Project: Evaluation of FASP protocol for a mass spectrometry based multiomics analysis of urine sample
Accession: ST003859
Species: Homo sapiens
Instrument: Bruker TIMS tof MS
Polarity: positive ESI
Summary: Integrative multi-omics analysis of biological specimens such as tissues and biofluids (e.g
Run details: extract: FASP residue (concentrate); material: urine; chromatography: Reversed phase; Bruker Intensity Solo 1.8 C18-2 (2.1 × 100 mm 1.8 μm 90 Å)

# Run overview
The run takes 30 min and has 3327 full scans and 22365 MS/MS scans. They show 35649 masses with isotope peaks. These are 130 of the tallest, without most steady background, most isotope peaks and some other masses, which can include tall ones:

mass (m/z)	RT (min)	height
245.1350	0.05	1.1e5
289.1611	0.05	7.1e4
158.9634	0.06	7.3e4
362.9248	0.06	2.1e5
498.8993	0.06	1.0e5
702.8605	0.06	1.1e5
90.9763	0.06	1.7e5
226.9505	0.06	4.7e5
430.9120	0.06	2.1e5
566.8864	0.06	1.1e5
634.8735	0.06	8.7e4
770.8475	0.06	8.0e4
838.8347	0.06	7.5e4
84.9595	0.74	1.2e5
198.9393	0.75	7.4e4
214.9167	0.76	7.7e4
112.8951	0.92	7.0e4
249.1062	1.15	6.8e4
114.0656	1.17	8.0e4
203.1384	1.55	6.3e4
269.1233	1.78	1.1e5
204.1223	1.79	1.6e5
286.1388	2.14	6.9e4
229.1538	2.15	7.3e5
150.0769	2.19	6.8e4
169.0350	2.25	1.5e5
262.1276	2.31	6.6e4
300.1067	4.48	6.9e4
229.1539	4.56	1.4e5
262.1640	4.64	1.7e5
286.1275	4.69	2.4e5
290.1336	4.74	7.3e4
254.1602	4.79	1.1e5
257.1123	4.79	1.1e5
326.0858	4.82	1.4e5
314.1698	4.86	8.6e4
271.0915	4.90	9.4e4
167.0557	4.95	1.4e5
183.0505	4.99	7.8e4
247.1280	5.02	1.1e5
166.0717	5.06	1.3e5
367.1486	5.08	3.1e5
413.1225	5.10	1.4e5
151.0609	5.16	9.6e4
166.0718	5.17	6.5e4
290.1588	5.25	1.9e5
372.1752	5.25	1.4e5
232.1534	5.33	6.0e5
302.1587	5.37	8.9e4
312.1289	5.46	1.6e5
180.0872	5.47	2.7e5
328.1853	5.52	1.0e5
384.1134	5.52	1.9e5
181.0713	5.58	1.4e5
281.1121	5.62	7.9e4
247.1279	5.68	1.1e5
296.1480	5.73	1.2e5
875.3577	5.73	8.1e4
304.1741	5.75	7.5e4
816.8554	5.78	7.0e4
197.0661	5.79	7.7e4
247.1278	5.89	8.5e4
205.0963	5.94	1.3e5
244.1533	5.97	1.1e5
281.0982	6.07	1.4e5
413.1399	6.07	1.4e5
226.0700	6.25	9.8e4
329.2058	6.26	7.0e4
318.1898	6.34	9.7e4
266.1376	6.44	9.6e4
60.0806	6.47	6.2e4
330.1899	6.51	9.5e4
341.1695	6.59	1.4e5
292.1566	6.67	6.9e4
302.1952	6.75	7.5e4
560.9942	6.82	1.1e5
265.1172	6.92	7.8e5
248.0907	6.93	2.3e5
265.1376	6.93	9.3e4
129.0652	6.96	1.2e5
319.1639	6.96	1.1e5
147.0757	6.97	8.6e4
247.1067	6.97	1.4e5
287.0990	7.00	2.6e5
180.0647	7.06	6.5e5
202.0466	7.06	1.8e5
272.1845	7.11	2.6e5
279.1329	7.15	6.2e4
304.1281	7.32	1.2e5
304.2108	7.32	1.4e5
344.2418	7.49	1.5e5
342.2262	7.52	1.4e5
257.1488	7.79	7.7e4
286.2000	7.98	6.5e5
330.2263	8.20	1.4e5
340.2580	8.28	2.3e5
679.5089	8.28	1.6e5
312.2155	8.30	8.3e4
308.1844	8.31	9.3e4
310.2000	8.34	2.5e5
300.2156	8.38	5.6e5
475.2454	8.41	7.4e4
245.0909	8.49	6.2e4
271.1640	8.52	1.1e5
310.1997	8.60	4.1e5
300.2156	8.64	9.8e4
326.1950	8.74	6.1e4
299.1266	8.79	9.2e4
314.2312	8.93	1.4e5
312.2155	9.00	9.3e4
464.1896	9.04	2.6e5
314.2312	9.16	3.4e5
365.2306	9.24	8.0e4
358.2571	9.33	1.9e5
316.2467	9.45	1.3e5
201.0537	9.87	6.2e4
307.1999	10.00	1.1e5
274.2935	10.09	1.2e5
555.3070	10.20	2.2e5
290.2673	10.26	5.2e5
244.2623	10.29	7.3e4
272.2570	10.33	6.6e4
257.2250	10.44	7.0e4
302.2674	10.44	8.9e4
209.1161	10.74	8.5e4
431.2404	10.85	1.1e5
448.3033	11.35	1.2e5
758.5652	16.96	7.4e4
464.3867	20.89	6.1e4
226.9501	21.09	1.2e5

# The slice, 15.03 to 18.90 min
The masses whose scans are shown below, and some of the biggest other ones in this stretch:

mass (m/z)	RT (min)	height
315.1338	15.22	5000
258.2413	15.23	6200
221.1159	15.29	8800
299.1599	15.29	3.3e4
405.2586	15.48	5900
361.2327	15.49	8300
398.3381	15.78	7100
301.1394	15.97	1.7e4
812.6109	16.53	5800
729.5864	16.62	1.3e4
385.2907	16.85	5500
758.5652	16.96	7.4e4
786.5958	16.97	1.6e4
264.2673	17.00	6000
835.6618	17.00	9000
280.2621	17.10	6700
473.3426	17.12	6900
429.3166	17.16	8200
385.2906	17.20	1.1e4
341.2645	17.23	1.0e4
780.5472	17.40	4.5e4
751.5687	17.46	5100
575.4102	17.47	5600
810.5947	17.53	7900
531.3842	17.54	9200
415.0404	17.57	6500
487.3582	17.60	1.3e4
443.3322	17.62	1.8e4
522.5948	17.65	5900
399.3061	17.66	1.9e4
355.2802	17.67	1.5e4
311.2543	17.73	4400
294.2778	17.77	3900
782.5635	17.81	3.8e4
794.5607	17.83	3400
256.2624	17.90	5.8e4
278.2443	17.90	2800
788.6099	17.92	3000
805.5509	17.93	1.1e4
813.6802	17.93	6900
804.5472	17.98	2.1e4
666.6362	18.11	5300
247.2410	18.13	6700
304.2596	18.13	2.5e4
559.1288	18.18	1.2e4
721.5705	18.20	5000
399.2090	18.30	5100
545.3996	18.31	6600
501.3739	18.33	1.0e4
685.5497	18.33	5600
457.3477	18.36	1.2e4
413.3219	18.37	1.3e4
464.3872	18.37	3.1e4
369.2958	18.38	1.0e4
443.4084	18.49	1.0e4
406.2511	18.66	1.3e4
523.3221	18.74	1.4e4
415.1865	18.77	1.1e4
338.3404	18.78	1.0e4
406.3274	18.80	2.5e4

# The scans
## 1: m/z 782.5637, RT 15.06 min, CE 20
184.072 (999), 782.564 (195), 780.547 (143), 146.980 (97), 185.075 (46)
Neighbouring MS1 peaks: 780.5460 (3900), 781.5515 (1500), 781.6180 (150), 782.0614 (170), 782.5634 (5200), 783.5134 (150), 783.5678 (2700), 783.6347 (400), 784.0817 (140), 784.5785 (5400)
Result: Tentative composition C44H81NO8P+. Estimated probability 0.70. Likely class: Glycerophospholipids.

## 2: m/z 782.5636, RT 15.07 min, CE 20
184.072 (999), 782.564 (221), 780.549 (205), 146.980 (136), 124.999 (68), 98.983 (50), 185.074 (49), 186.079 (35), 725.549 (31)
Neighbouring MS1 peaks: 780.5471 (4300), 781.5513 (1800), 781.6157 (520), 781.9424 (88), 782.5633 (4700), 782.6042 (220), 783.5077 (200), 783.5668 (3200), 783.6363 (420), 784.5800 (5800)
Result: Fragments: 184.072 C5H15NO4P+, 124.999 C2H6O4P+, 98.983 H4O4P+. Tentative composition C44H81NO8P+. Estimated probability 0.70. Likely class: Glycerophospholipids.

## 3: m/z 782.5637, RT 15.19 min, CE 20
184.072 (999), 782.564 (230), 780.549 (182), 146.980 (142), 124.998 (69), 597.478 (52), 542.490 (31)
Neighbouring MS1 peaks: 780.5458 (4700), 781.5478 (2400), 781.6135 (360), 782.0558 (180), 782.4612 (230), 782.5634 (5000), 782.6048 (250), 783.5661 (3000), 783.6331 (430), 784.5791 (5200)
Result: Tentative composition C44H81NO8P+. Estimated probability 0.70. Likely class: Glycerophospholipids.

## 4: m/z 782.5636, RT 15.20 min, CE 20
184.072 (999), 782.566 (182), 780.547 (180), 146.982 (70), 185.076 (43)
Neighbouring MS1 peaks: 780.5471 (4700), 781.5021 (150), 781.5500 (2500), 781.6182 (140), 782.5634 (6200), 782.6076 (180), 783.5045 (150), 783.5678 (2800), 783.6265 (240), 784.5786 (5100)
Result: Tentative composition C44H81NO8P+. Estimated probability 0.70. Likely class: Glycerophospholipids.

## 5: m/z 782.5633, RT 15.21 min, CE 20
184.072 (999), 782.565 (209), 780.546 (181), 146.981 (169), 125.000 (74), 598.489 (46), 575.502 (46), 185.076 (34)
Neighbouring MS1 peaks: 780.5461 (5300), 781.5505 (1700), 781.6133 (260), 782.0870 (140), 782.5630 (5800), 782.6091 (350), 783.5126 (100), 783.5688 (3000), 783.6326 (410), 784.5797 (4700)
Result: Assigned product ions: 575.502 C37H67O4+, 184.072 C5H15NO4P+, 125.000 C2H6O4P+. Tentative composition C44H81NO8P+. Estimated probability 0.70. Likely class: Glycerophospholipids.

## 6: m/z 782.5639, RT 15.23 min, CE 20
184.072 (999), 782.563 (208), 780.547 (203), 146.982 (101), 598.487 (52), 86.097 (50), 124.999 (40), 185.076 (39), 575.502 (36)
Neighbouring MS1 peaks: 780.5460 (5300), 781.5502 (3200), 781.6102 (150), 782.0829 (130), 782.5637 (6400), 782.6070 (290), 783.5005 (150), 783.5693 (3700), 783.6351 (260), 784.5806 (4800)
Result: Assigned product ions: 184.072 C5H15NO4P+, 124.999 C2H6O4P+, 86.097 C5H12N+. Tentative composition C44H81NO8P+. Estimated probability 0.70. Likely class: Glycerophospholipids.

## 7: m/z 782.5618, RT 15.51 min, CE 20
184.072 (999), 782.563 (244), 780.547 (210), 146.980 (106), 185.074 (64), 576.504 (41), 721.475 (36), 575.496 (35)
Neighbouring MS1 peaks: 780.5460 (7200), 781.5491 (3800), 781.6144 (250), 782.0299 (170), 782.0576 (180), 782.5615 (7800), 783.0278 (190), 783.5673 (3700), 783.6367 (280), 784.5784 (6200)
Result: Tentative composition C42H82NNaO8P+. Another ion of the same compound would help confirm this. Estimated probability 0.62.

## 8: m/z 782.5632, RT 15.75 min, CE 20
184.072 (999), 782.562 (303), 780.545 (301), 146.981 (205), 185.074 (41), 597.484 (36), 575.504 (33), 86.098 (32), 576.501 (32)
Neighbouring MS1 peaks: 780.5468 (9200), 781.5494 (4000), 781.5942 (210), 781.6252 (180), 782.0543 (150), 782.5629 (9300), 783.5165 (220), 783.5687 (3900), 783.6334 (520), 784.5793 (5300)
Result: Tentative composition C44H81NO8P+. Estimated probability 0.70. Likely class: Glycerophospholipids.

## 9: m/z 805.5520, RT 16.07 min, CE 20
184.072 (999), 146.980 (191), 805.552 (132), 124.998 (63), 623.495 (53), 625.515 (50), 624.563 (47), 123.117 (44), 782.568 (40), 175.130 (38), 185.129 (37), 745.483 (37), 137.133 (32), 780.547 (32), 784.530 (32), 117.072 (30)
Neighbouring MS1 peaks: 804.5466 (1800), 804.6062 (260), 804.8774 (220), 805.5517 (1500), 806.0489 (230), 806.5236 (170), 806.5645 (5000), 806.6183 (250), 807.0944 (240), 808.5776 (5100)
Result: Tentatively the lipid PC 38:7 (C46H78NO8P, [M+H]+). The selected precursor is its M+1 isotope peak. Estimated probability 0.67.

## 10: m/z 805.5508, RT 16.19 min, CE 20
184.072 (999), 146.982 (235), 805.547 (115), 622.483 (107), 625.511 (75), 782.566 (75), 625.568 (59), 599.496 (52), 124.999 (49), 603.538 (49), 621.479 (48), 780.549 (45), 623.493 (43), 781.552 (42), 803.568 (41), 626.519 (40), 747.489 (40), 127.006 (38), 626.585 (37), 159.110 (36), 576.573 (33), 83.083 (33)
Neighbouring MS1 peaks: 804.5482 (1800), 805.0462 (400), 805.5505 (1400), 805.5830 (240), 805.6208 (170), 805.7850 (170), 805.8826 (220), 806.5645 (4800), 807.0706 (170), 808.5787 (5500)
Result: Tentatively the lipid PC 38:7 (C46H78NO8P, [M+H]+). The selected precursor is its M+1 isotope peak. Estimated probability 0.60. The spectrum may be mixed.

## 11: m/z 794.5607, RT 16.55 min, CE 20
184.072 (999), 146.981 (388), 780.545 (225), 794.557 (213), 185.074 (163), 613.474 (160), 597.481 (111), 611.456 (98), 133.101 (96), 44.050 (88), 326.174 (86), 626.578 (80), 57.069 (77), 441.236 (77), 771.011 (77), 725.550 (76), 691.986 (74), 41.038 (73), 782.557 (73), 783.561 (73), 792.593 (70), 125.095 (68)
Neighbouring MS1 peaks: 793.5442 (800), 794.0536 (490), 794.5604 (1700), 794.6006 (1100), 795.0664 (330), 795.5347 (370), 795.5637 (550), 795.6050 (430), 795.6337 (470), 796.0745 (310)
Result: Tentative composition C43H82NNaO8P+. Another ion of the same compound would help confirm this. Estimated probability 0.75. The spectrum may be mixed.

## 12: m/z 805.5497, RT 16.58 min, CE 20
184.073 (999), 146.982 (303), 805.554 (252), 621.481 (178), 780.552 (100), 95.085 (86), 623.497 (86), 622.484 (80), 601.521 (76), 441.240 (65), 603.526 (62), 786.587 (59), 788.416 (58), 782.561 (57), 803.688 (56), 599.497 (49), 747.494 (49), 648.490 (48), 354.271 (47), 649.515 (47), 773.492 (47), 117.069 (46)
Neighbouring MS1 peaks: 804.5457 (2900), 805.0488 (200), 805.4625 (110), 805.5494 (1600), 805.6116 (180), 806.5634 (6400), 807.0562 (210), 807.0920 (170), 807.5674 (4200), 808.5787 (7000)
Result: Likely the lipid PC 38:7 (C46H78NO8P, [M+H]+). The selected precursor is its M+1 isotope peak. Estimated probability 0.78.

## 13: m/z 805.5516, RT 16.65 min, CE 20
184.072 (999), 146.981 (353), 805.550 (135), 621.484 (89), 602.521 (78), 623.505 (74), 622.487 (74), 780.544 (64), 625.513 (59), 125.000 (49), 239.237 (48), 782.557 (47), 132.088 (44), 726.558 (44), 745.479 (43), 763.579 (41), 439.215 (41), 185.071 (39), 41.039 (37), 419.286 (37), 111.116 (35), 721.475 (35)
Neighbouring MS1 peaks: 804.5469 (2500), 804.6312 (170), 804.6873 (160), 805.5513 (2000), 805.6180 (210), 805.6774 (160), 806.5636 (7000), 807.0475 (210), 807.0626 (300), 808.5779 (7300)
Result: Likely the lipid PC 38:7 (C46H78NO8P, [M+H]+). The selected precursor is its M+1 isotope peak. Estimated probability 0.87.

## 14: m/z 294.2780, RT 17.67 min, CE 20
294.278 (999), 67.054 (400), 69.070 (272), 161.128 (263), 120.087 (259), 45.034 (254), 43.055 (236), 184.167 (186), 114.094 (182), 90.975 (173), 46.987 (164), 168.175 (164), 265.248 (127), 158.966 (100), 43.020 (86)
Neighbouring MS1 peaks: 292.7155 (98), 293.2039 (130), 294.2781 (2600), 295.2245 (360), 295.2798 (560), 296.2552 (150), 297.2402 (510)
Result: Tentative composition C19H36NO+.

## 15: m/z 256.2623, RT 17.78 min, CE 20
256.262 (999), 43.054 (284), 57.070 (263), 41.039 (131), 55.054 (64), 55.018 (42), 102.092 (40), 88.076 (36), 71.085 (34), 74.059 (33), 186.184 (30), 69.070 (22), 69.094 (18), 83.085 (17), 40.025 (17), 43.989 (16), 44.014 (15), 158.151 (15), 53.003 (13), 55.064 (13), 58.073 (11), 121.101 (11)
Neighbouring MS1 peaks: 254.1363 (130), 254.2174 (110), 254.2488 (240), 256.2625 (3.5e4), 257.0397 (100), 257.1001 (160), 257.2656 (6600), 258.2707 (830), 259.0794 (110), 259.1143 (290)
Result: Assigned product ions: 102.092 C5H12NO+, 57.070 C4H9+, 55.054 C4H7+, 55.018 C3H3O+, 43.054 C3H7+, 41.039 C3H5+. C16H34NO+; most likely C16H33NO as [M+H]+. No structure assigned. Estimated probability 0.97.

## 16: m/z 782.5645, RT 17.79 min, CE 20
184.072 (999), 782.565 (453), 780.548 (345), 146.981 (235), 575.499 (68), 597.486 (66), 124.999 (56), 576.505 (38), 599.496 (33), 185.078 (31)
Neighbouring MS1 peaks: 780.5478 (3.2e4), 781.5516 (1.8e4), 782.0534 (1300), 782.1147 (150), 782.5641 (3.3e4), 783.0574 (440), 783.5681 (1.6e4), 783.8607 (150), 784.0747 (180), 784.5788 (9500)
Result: Peaks explained: 597.486 C39H65O4+, 575.499 C37H67O4+, 184.072 C5H15NO4P+. Tentative composition C44H81NO8P+. Estimated probability 0.70. Likely class: Glycerophospholipids.

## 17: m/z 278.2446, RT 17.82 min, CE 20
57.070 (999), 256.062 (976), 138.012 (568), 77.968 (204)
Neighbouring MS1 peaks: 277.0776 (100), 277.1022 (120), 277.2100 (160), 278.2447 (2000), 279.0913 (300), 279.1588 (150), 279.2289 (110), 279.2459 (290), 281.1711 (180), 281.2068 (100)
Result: Comes out with scan 15, and together they fit one molecule, C16H33NO, as [M+H]+ there and [M+Na]+ here. That would make the ion C16H33NNaO+.

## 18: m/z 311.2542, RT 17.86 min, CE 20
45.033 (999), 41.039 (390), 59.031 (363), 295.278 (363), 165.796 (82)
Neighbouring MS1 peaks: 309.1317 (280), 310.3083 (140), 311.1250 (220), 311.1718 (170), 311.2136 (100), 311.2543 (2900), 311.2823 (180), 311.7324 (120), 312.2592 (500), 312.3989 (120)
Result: By mass alone: 45.033 C2H5O+, 41.039 C3H5+. No confident formula. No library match.

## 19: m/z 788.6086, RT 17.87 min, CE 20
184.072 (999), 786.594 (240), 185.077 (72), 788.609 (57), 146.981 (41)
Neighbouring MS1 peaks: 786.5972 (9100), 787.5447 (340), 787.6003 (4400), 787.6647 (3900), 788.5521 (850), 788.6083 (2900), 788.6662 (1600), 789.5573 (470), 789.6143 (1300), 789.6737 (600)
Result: C44H87NO8P+; most likely C44H86NO8P as [M+H]+. No structure assigned. Estimated probability 0.95. Likely class: Glycerophospholipids.

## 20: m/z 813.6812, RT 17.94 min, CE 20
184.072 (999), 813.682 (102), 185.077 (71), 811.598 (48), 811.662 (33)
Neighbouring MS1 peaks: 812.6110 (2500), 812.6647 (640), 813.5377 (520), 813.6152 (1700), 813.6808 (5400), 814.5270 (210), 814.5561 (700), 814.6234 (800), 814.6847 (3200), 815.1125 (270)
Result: sphingomyelin; SM 42:2;O2; C47H93N2O6P; [M+H]+.

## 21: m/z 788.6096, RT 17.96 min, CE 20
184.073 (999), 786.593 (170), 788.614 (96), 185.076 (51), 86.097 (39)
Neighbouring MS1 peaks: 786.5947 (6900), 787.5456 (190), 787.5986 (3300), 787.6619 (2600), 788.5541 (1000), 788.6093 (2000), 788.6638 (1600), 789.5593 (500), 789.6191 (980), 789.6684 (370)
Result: C44H87NO8P+; most likely C44H86NO8P as [M+H]+. No structure assigned. Estimated probability 0.95. Likely class: Glycerophospholipids.

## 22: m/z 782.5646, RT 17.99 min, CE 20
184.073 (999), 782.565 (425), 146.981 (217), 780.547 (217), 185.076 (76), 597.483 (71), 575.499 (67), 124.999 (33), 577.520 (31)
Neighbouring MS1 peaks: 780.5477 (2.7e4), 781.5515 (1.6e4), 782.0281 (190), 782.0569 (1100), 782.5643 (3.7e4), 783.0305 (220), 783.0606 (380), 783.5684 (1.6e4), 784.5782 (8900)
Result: Tentative composition C44H81NO8P+. Estimated probability 0.70. Likely class: Glycerophospholipids.

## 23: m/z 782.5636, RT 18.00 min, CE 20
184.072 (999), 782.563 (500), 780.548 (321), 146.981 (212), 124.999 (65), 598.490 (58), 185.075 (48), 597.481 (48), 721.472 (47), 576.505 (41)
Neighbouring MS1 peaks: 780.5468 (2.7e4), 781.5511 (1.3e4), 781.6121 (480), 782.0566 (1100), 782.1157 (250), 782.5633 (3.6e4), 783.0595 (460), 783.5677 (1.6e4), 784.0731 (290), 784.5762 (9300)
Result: Tentative composition C44H81NO8P+. Estimated probability 0.70. Likely class: Glycerophospholipids.

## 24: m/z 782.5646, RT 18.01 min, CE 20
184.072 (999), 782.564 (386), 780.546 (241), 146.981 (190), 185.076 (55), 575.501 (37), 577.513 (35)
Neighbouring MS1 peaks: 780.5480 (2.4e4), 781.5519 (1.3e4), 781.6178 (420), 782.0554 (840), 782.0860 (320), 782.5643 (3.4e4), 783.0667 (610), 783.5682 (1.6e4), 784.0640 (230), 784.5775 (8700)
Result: Tentative composition C42H82NNaO8P+. Another ion of the same compound would help confirm this. Estimated probability 0.54.

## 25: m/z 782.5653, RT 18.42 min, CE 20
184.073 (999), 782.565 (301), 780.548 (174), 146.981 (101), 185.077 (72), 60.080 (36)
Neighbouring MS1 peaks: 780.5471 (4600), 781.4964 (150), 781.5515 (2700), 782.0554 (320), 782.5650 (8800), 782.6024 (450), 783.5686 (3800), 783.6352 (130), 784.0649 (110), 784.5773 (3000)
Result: Tentative composition C44H81NO8P+. Estimated probability 0.70. Likely class: Glycerophospholipids.

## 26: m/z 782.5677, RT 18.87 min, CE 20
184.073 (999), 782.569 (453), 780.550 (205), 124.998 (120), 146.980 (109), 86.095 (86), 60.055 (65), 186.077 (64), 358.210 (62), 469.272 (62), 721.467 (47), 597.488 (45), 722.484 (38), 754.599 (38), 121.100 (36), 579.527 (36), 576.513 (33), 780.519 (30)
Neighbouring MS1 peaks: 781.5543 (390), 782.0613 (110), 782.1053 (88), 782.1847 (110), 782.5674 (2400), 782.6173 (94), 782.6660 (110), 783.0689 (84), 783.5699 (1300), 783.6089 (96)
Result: Tentative composition C44H81NO8P+. Estimated probability 0.70. Likely class: Glycerophospholipids.

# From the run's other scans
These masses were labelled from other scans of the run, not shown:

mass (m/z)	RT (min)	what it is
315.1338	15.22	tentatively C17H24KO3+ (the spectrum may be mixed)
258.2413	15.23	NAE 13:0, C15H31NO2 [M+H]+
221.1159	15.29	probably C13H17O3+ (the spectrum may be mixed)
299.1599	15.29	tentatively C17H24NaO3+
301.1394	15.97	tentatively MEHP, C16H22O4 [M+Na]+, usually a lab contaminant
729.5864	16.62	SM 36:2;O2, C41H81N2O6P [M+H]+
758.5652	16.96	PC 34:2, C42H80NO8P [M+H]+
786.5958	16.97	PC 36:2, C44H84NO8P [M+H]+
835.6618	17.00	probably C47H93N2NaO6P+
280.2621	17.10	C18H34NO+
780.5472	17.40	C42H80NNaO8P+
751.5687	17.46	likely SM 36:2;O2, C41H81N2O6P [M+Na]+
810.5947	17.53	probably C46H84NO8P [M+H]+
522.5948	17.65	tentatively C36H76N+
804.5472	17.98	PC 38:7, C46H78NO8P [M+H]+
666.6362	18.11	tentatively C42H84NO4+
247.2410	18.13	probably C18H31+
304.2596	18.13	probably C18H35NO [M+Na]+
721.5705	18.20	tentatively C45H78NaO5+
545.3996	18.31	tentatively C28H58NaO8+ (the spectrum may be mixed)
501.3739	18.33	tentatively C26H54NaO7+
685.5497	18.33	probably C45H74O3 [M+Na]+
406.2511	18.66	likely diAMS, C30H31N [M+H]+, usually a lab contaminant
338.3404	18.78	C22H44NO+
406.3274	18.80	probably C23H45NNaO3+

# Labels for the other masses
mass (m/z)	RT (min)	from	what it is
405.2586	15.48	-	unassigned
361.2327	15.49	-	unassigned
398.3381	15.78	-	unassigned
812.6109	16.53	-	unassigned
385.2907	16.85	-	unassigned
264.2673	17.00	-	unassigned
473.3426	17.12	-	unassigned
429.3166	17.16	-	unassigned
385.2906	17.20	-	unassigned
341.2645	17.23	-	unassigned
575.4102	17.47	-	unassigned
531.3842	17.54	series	likely an ethoxylated polymer, one of a series with steps of C2H4O
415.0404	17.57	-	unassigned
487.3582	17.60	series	likely an ethoxylated polymer, one of a series with steps of C2H4O
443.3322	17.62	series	likely an ethoxylated polymer, one of a series with steps of C2H4O
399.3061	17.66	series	likely an ethoxylated polymer, one of a series with steps of C2H4O
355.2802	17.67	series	likely an ethoxylated polymer, one of a series with steps of C2H4O
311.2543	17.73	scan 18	unassigned
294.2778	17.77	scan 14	tentatively C19H36NO+
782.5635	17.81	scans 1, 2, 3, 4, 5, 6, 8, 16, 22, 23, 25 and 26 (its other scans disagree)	tentatively C44H81NO8P+
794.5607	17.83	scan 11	tentatively C43H82NNaO8P+ (the spectrum may be mixed)
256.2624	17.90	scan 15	probably C16H33NO [M+H]+
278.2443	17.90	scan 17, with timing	probably [M+Na]+ of the molecule that gives 256.2624 (C16H33NO)
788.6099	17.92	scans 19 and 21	probably C44H86NO8P [M+H]+
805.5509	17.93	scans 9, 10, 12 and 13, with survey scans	probably an isotope peak of 804.5472
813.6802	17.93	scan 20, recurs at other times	SM 42:2;O2, C47H93N2O6P [M+H]+ (perhaps background, or a peak's tail)
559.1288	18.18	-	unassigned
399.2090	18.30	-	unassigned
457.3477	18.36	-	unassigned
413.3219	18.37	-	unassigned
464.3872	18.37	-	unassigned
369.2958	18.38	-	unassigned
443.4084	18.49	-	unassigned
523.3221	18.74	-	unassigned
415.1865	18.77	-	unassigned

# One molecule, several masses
- At 17.90 min, 2 masses probably come from one molecule, C16H33NO: 256.2624 [M+H]+ and 278.2443 [M+Na]+.